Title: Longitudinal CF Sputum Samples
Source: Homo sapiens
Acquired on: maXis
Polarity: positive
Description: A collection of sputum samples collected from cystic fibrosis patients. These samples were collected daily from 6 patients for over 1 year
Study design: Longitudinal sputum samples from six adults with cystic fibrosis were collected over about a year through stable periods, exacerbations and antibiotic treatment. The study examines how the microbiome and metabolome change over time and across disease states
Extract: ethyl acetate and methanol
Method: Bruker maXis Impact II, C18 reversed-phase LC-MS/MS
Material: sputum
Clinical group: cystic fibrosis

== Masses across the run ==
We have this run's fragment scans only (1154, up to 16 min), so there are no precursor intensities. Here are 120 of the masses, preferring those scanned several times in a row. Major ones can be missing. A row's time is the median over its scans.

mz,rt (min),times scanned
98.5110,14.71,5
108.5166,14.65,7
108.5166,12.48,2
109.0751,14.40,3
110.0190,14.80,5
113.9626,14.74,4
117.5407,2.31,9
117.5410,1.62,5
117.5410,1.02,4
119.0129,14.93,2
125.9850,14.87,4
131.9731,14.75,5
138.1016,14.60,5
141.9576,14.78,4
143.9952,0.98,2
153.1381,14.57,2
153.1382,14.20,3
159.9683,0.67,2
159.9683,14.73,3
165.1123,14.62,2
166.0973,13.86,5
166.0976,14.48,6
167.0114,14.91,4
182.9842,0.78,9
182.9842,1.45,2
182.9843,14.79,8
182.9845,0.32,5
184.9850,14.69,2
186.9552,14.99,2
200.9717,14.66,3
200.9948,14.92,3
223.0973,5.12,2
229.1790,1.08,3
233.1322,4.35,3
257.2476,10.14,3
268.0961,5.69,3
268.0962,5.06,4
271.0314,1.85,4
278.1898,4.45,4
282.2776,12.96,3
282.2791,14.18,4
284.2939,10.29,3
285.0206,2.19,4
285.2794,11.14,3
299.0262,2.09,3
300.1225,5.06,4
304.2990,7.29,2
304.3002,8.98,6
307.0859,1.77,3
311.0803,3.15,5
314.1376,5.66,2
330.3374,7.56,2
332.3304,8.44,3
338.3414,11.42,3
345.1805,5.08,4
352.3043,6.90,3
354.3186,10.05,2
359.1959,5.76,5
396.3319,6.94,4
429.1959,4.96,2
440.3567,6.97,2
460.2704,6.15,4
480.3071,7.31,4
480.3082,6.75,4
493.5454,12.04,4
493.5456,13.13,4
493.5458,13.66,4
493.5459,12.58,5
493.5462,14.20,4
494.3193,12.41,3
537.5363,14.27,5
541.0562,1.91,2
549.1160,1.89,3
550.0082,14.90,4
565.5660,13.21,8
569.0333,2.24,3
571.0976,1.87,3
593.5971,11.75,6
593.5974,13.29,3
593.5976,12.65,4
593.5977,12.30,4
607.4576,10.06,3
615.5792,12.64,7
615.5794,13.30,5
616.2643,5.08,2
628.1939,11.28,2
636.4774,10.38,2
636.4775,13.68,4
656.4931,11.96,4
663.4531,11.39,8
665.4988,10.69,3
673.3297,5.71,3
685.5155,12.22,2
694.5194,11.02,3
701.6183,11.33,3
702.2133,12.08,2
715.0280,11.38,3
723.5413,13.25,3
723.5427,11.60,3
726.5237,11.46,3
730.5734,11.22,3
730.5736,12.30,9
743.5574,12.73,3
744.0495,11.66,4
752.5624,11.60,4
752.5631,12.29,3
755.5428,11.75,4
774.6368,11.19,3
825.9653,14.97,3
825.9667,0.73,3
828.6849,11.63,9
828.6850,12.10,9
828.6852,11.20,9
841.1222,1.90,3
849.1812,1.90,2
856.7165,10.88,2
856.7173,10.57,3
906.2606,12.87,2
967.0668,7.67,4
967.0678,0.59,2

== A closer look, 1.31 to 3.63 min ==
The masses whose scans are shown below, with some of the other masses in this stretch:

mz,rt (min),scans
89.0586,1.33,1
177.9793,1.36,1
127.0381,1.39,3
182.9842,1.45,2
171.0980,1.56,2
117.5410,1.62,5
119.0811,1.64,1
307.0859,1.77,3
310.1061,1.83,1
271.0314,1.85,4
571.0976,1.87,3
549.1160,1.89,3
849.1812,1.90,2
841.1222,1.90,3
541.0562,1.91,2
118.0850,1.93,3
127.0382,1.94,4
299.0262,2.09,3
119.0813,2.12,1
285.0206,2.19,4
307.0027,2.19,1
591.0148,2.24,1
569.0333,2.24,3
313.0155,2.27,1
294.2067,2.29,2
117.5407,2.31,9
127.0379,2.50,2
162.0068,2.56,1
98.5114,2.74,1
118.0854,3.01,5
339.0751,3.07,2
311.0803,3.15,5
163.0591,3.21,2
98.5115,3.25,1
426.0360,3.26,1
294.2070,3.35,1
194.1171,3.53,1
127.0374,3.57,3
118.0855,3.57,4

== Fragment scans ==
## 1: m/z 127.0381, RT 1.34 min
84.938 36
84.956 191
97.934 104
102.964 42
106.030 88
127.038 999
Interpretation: Best ion formula, uncertain: C6H7O3+. A better scan would help confirm this.

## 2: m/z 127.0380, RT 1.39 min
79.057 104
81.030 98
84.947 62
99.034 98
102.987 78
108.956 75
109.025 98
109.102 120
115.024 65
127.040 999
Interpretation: Best ion formula, uncertain: C6H7O3+.

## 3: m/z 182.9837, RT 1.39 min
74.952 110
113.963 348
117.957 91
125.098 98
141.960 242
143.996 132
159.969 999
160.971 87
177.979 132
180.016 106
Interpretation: Likely inorganic or metal-containing ion.

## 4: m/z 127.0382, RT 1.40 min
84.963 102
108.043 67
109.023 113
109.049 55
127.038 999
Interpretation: Best ion formula, uncertain: C6H7O3+. A better scan would help confirm this.

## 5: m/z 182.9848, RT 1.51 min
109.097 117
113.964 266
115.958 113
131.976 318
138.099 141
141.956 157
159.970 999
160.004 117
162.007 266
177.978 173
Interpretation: Likely inorganic or metal-containing ion. A better scan would help confirm this.

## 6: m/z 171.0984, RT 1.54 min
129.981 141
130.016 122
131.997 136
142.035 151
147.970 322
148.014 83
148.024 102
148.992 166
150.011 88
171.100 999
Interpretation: Composition C7H16NaO3+; not identified further. This ion alone may not settle the call.

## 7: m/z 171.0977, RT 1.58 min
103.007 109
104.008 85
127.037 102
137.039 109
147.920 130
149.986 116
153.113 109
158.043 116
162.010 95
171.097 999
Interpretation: Best ion formula, uncertain: C7H16NaO3+. This ion alone may not settle the call.

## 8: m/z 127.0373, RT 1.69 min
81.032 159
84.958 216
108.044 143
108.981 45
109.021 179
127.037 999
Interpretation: Likely inorganic or metal-containing ion. A better scan would help confirm this.

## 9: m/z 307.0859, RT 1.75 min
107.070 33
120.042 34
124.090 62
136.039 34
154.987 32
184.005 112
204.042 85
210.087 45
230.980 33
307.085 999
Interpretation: Ion C13H15N4O3S+, likely [M+H]+ of C13H14N4O3S; structure open.
Peak formulas, by exact mass:
- 136.039 = C7H6NO2+
- 184.005 = C7H6NO3S+
- 204.042 = C6H10N3O3S+
- 210.087 = C9H12N3O3+ loss of C4H3NS
- 307.085 = C13H15N4O3S+ (precursor)
Possible structures for C13H14N4O3S [M+H]+ (probability):
- C=Nc1ccc(S(=O)(=O)Nc2nc(C)cc(C)n2)cc1O (in silico) (0.11)
- formylsulfamethin, Cc1cc(NS(=O)(=O)c2ccc(NC=O)cc2)nc(C)n1 (0.09)
- Cc1cc(C)nc(NS(=O)(=O)c2ccc(NC=O)cc2)n1 (0.06)
- C=Nc1ccc(S(=O)(=O)Nc2nc(C)cc(C)n2)c(O)c1 (in silico) (0.03)
- none of these (0.71)

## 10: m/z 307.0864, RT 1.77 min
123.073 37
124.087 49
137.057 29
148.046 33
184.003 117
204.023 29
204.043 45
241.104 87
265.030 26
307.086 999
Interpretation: Best ion formula, uncertain: C13H15N4O3S+.

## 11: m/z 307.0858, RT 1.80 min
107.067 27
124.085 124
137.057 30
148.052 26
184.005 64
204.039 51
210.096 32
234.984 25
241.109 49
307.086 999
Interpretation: Ion C13H15N4O3S+, likely [M+H]+ of C13H14N4O3S; structure open.
Peak formulas, by exact mass:
- 148.052 = C4H10N3OS+
- 184.005 = C7H6NO3S+
- 204.039 = C9H6N3O3+
- 241.109 = C13H13N4O+ loss of H2O2S
- 307.086 = C13H15N4O3S+ (precursor)
Possible structures for C13H14N4O3S [M+H]+ (probability):
- Cc1cc(C)nc(NS(=O)(=O)c2ccc(NC=O)cc2)n1 (0.16)
- formylsulfamethin, Cc1cc(NS(=O)(=O)c2ccc(NC=O)cc2)nc(C)n1 (0.08)
- C=Nc1ccc(S(=O)(=O)Nc2nc(C)cc(C)n2)cc1O (in silico) (0.06)
- C=Nc1ccc(S(=O)(=O)Nc2nc(C)cc(C)n2)c(O)c1 (in silico) (0.03)
- none of these (0.67)

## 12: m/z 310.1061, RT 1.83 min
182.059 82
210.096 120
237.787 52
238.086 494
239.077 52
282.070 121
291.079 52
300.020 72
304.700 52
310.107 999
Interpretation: Ion C18H16NO4+, likely [M+H]+ of C18H15NO4; structure open. A better scan would help confirm this.
Peak formulas, by exact mass:
- 182.059 = C12H8NO+
- 238.086 = C15H12NO2+ loss of C3H4O2
- 310.107 = C18H16NO4+ (precursor)
Possible structures for C18H15NO4 [M+H]+ (probability):
- CCOC(=O)c1cnc2c(ccc3cc4c(cc32)OCCO4)c1 (0.15)
- ethyl 4-(1,3-dioxo-4H-isoquinolin-2-yl)benzoate, CCOC(=O)c1ccc(N2C(=O)Cc3ccccc3C2=O)cc1 (0.10)
- none of these (0.75)

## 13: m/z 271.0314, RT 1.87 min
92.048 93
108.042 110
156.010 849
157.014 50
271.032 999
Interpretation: [M+H]+, C9H10N4O2S2, Cc1nnc(NS(=O)(=O)c2ccc(N)cc2)s1, sulfamethizole [level 2]. Belongs to Benzenoids > Benzene and substituted derivatives.
Peak formulas, by exact mass:
- 92.048 = C6H6N+ from *c1ccc(N)cc1
- 156.010 = C6H6NO2S+ from *S(=O)(=O)c1ccc(N)cc1
- 271.032 = C9H11N4O2S2+ (precursor)

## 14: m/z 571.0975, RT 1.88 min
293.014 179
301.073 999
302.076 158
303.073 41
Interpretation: Tentative formulas, best first: C16H27O22+ 0.16.

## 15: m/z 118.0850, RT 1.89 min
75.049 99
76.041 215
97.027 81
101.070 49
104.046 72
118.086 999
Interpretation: Best ion formula, uncertain: C5H12NO2+. A better scan would help confirm this.

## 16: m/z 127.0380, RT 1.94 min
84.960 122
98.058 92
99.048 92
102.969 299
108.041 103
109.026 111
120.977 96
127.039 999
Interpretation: Best ion formula, uncertain: C6H7O3+. A better scan would help confirm this.

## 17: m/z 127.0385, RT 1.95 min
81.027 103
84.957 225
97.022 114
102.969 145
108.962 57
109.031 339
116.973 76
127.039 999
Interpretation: Best ion formula, uncertain: C6H7O3+. A better scan would help confirm this.

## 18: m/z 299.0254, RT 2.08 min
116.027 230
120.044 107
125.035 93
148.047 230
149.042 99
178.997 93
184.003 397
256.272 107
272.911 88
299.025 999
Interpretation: Composition C10H11N4O3S2+; not identified further. A better scan would help confirm this.

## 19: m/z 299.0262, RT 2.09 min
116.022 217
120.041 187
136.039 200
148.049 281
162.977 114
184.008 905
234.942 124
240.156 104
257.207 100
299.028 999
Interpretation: Ion C10H11N4O3S2+, likely [M+H]+ of C10H10N4O3S2; structure open.

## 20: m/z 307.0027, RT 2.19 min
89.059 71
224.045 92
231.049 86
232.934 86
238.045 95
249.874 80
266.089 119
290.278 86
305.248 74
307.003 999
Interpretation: Composition C10H9ClN4NaO2S+; not identified further. This ion alone may not settle the call.

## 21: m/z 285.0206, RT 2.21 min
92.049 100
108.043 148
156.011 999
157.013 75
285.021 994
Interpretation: C10H9ClN4O2S, seen as [M+H]+; assigned to Sulfachloropyridazine, Nc1ccc(S(=O)(=O)Nc2ccc(Cl)nn2)cc1. Likely class: Benzene and substituted derivatives.
Peak formulas, by exact mass:
- 92.049 = C6H6N+ from *c1ccc(N)cc1
- 108.043 = C6H6NO+
- 156.011 = C6H6NO2S+ from *S(=O)(=O)c1ccc(N)cc1
- 285.021 = C10H10ClN4O2S+ (precursor)
Possible structures for C10H9ClN4O2S [M+H]+ (probability):
- Sulfachloropyridazine, Nc1ccc(S(=O)(=O)Nc2ccc(Cl)nn2)cc1 (0.91)
- Sulfaclozine, Nc1ccc(S(=O)(=O)Nc2cncc(Cl)n2)cc1 (0.04)
- none of these (0.05)

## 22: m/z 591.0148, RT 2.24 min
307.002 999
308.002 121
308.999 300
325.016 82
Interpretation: Elutes with scan 21, and together they fit one molecule, C10H9ClN4O2S, as [M+H]+ there and [2M+Na]+ here. So this ion is probably C20H18Cl2N8NaO4S2+.

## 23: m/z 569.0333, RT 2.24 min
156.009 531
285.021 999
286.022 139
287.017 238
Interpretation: Elutes with scan 21, and together they fit one molecule, C10H9ClN4O2S, as [M+H]+ there and [2M+H]+ here. So this ion is probably C20H19Cl2N8O4S2+.

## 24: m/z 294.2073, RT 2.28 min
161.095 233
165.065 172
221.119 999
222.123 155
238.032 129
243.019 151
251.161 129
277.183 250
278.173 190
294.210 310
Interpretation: Ion C17H28NO3+, likely [M+H]+ of C17H27NO3; structure open.
Peak formulas, by exact mass:
- 161.095 = C11H13O+
- 221.119 = C13H17O3+ loss of C4H11N
- 278.173 = C16H24NO3+ loss of CH4

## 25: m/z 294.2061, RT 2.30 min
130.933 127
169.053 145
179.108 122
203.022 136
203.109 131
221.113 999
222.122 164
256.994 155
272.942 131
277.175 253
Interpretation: Best ion formula, uncertain: C17H28NO3+. Much of the strong signal is not assigned to this ion.

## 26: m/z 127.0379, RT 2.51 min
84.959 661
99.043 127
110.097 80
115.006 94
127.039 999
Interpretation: Best ion formula, uncertain: C6H7O3+. A better scan would help confirm this.

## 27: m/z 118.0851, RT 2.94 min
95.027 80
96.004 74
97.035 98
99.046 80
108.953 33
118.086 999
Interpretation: Best ion formula, uncertain: C5H12NO2+. A better scan would help confirm this.

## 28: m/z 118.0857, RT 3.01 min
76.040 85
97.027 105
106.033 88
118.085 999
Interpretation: Best ion formula, uncertain: C5H12NO2+.

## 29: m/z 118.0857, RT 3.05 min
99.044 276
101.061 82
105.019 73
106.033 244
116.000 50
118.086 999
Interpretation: Best ion formula, uncertain: C5H12NO2+.

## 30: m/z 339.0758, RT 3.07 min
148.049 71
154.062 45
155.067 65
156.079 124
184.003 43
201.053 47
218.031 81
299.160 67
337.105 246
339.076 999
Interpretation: Best ion formula, uncertain: C13H15N4O5S+. A better scan would help confirm this.

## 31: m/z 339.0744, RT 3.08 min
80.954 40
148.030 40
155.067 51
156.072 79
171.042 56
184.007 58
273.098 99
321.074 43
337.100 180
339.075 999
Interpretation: Best ion formula, uncertain: C13H15N4O5S+.

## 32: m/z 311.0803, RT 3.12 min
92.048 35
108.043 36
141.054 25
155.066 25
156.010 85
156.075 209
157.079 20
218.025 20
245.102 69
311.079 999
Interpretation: [M+H]+ of C12H14N4O4S. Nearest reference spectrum Sulfadimethoxine, COc1cc(NS(=O)(=O)c2ccc(N)cc2)nc(OC)n1; the fit is partial, so an isomer is as likely. The isomer Sulfadoxine (COc1ncnc(NS(=O)(=O)c2ccc(N)cc2)c1OC) fits about as well. (Benzenoids / Benzene and substituted derivatives).
Peak formulas, by exact mass:
- 92.048 = C6H6N+
- 108.043 = C6H6NO+
- 156.010 = C6H6NO2S+
- 156.075 = C6H10N3O2+
- 245.102 = C12H13N4O2+ loss of H2O2S
- 311.079 = C12H15N4O4S+ (precursor)

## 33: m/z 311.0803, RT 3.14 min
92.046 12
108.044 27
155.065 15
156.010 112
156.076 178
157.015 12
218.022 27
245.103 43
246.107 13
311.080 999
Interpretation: [M+H]+ of C12H14N4O4S, probably Sulfadimethoxine, COc1cc(NS(=O)(=O)c2ccc(N)cc2)nc(OC)n1. Likely class: Benzene and substituted derivatives.
Peak formulas, by exact mass:
- 108.044 = C6H6NO+
- 155.065 = C7H11N2S+
- 156.076 = C6H10N3O2+ from *Nc1cc(OC)nc(OC)n1
- 218.022 = C6H8N3O4S+ from *S(=O)(=O)Nc1cc(OC)nc(OC)n1
- 245.103 = C12H13N4O2+ loss of H2O2S
- 311.080 = C12H15N4O4S+ (precursor)
Possible structures for C12H14N4O4S [M+H]+ (probability):
- Sulfadimethoxine, COc1cc(NS(=O)(=O)c2ccc(N)cc2)nc(OC)n1 (0.79)
- sulphamoprine, COc1cc(OC)nc(NS(=O)(=O)c2ccc(N)cc2)n1 (0.09)
- Sulfadoxine, COc1ncnc(NS(=O)(=O)c2ccc(N)cc2)c1OC (0.05)
- none of these (0.07)

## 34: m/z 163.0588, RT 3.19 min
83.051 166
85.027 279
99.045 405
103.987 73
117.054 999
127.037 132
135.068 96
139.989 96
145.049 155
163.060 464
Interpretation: Best ion formula, uncertain: C6H11O5+. This ion alone may not settle the call.
Peak formulas, by exact mass:
- 85.027 = C4H5O2+ loss of C2H6O3
- 99.045 = C5H7O2+ loss of CH2O2 + H2O
- 117.054 = C5H9O3+ loss of CH2O2
- 145.049 = C6H9O4+ loss of H2O
- 163.060 = C6H11O5+ (precursor)

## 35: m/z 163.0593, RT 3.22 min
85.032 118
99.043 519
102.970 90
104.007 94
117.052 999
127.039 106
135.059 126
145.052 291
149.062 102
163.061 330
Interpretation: Composition C6H11O5+; not identified further. This ion alone may not settle the call.

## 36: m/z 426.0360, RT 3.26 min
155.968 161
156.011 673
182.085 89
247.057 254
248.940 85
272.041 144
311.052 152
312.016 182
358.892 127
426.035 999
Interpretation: Tentative formulas, best first: C12H17N3O10PS+ 0.18.

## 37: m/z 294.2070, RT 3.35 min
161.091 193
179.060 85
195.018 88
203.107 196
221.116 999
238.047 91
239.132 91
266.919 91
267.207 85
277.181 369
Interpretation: Best ion formula, uncertain: C17H28NO3+.
Peak formulas, by exact mass:
- 221.116 = C13H17O3+ loss of C4H11N
- 277.181 = C17H25O3+ loss of NH3

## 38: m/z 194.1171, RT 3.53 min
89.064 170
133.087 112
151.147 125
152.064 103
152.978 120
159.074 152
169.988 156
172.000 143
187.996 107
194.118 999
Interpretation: Best ion formula, uncertain: C11H16NO2+. A better scan would help confirm this.

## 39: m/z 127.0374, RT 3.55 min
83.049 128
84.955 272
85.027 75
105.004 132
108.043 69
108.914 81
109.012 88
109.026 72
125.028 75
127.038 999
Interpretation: Losses from the precursor: H2O to 109.026, C2H2O to 85.027.

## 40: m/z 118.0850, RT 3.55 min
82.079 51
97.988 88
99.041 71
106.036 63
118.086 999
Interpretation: Best ion formula, uncertain: C5H12NO2+. A better scan would help confirm this.

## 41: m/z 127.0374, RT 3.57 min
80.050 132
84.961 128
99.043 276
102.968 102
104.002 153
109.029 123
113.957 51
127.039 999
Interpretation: Best ion formula, uncertain: C6H7O3+. A better scan would help confirm this.

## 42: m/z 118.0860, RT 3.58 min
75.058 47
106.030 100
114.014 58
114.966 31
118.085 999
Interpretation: Best ion formula, uncertain: C5H12NO2+.

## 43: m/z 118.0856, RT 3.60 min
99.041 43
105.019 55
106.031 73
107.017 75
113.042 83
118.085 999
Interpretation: Best ion formula, uncertain: C5H12NO2+. A better scan would help confirm this.

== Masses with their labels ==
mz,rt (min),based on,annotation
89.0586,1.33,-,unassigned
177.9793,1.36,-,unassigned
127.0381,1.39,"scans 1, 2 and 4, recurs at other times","tentatively C6H7O3+ (perhaps background, or a peak's tail)"
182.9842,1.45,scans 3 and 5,probably an inorganic or metal-containing ion
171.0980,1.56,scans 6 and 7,probably C7H16NaO3+
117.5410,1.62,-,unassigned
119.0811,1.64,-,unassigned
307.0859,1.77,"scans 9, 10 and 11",probably C13H14N4O3S [M+H]+
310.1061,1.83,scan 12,probably C18H15NO4 [M+H]+
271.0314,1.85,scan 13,"putatively sulfamethizole, C9H10N4O2S2 [M+H]+, often an added standard"
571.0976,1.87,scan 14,unassigned
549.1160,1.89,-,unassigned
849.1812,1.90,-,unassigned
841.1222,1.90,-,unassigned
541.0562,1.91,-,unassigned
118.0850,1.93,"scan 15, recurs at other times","tentatively C5H12NO2+ (perhaps background, or a peak's tail)"
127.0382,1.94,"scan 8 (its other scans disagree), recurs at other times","probably an inorganic or metal-containing ion (perhaps background, or a peak's tail)"
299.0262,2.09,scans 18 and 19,probably C10H10N4O3S2 [M+H]+
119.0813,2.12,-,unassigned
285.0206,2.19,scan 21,"Sulfachloropyridazine, C10H9ClN4O2S [M+H]+, often an added standard"
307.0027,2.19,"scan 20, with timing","probably [M+Na]+ of the molecule that gives 285.0206 (Sulfachloropyridazine), often an added standard"
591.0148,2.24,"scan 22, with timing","probably [2M+Na]+ of the molecule that gives 285.0206 (Sulfachloropyridazine), often an added standard"
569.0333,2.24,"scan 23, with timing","probably [2M+H]+ of the molecule that gives 285.0206 (Sulfachloropyridazine), often an added standard"
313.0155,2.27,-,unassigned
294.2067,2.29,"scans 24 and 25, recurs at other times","probably C17H27NO3 [M+H]+ (perhaps background, or a peak's tail)"
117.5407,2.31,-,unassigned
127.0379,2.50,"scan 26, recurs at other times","tentatively C6H7O3+ (perhaps background, or a peak's tail)"
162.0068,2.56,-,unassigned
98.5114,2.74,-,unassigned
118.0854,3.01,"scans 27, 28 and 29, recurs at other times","tentatively C5H12NO2+ (perhaps background, or a peak's tail)"
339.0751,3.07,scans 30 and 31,tentatively C13H15N4O5S+
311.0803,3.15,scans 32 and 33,"likely Sulfadimethoxine, C12H14N4O4S [M+H]+, often an added standard"
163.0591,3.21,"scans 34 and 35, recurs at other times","tentatively C6H11O5+ (perhaps background, or a peak's tail)"
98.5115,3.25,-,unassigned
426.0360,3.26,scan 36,unassigned
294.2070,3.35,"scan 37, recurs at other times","tentatively C17H28NO3+ (perhaps background, or a peak's tail)"
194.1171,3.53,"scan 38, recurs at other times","tentatively C11H16NO2+ (perhaps background, or a peak's tail)"
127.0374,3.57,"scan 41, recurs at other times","tentatively C6H7O3+ (perhaps background, or a peak's tail)"
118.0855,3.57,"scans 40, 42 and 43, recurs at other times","tentatively C5H12NO2+ (perhaps background, or a peak's tail)"

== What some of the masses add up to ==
- At 2.19 min, 4 masses probably come from one molecule, Sulfachloropyridazine (C10H9ClN4O2S), often an added standard: 285.0206 [M+H]+, 307.0027 [M+Na]+, 569.0333 [2M+H]+ and 591.0148 [2M+Na]+.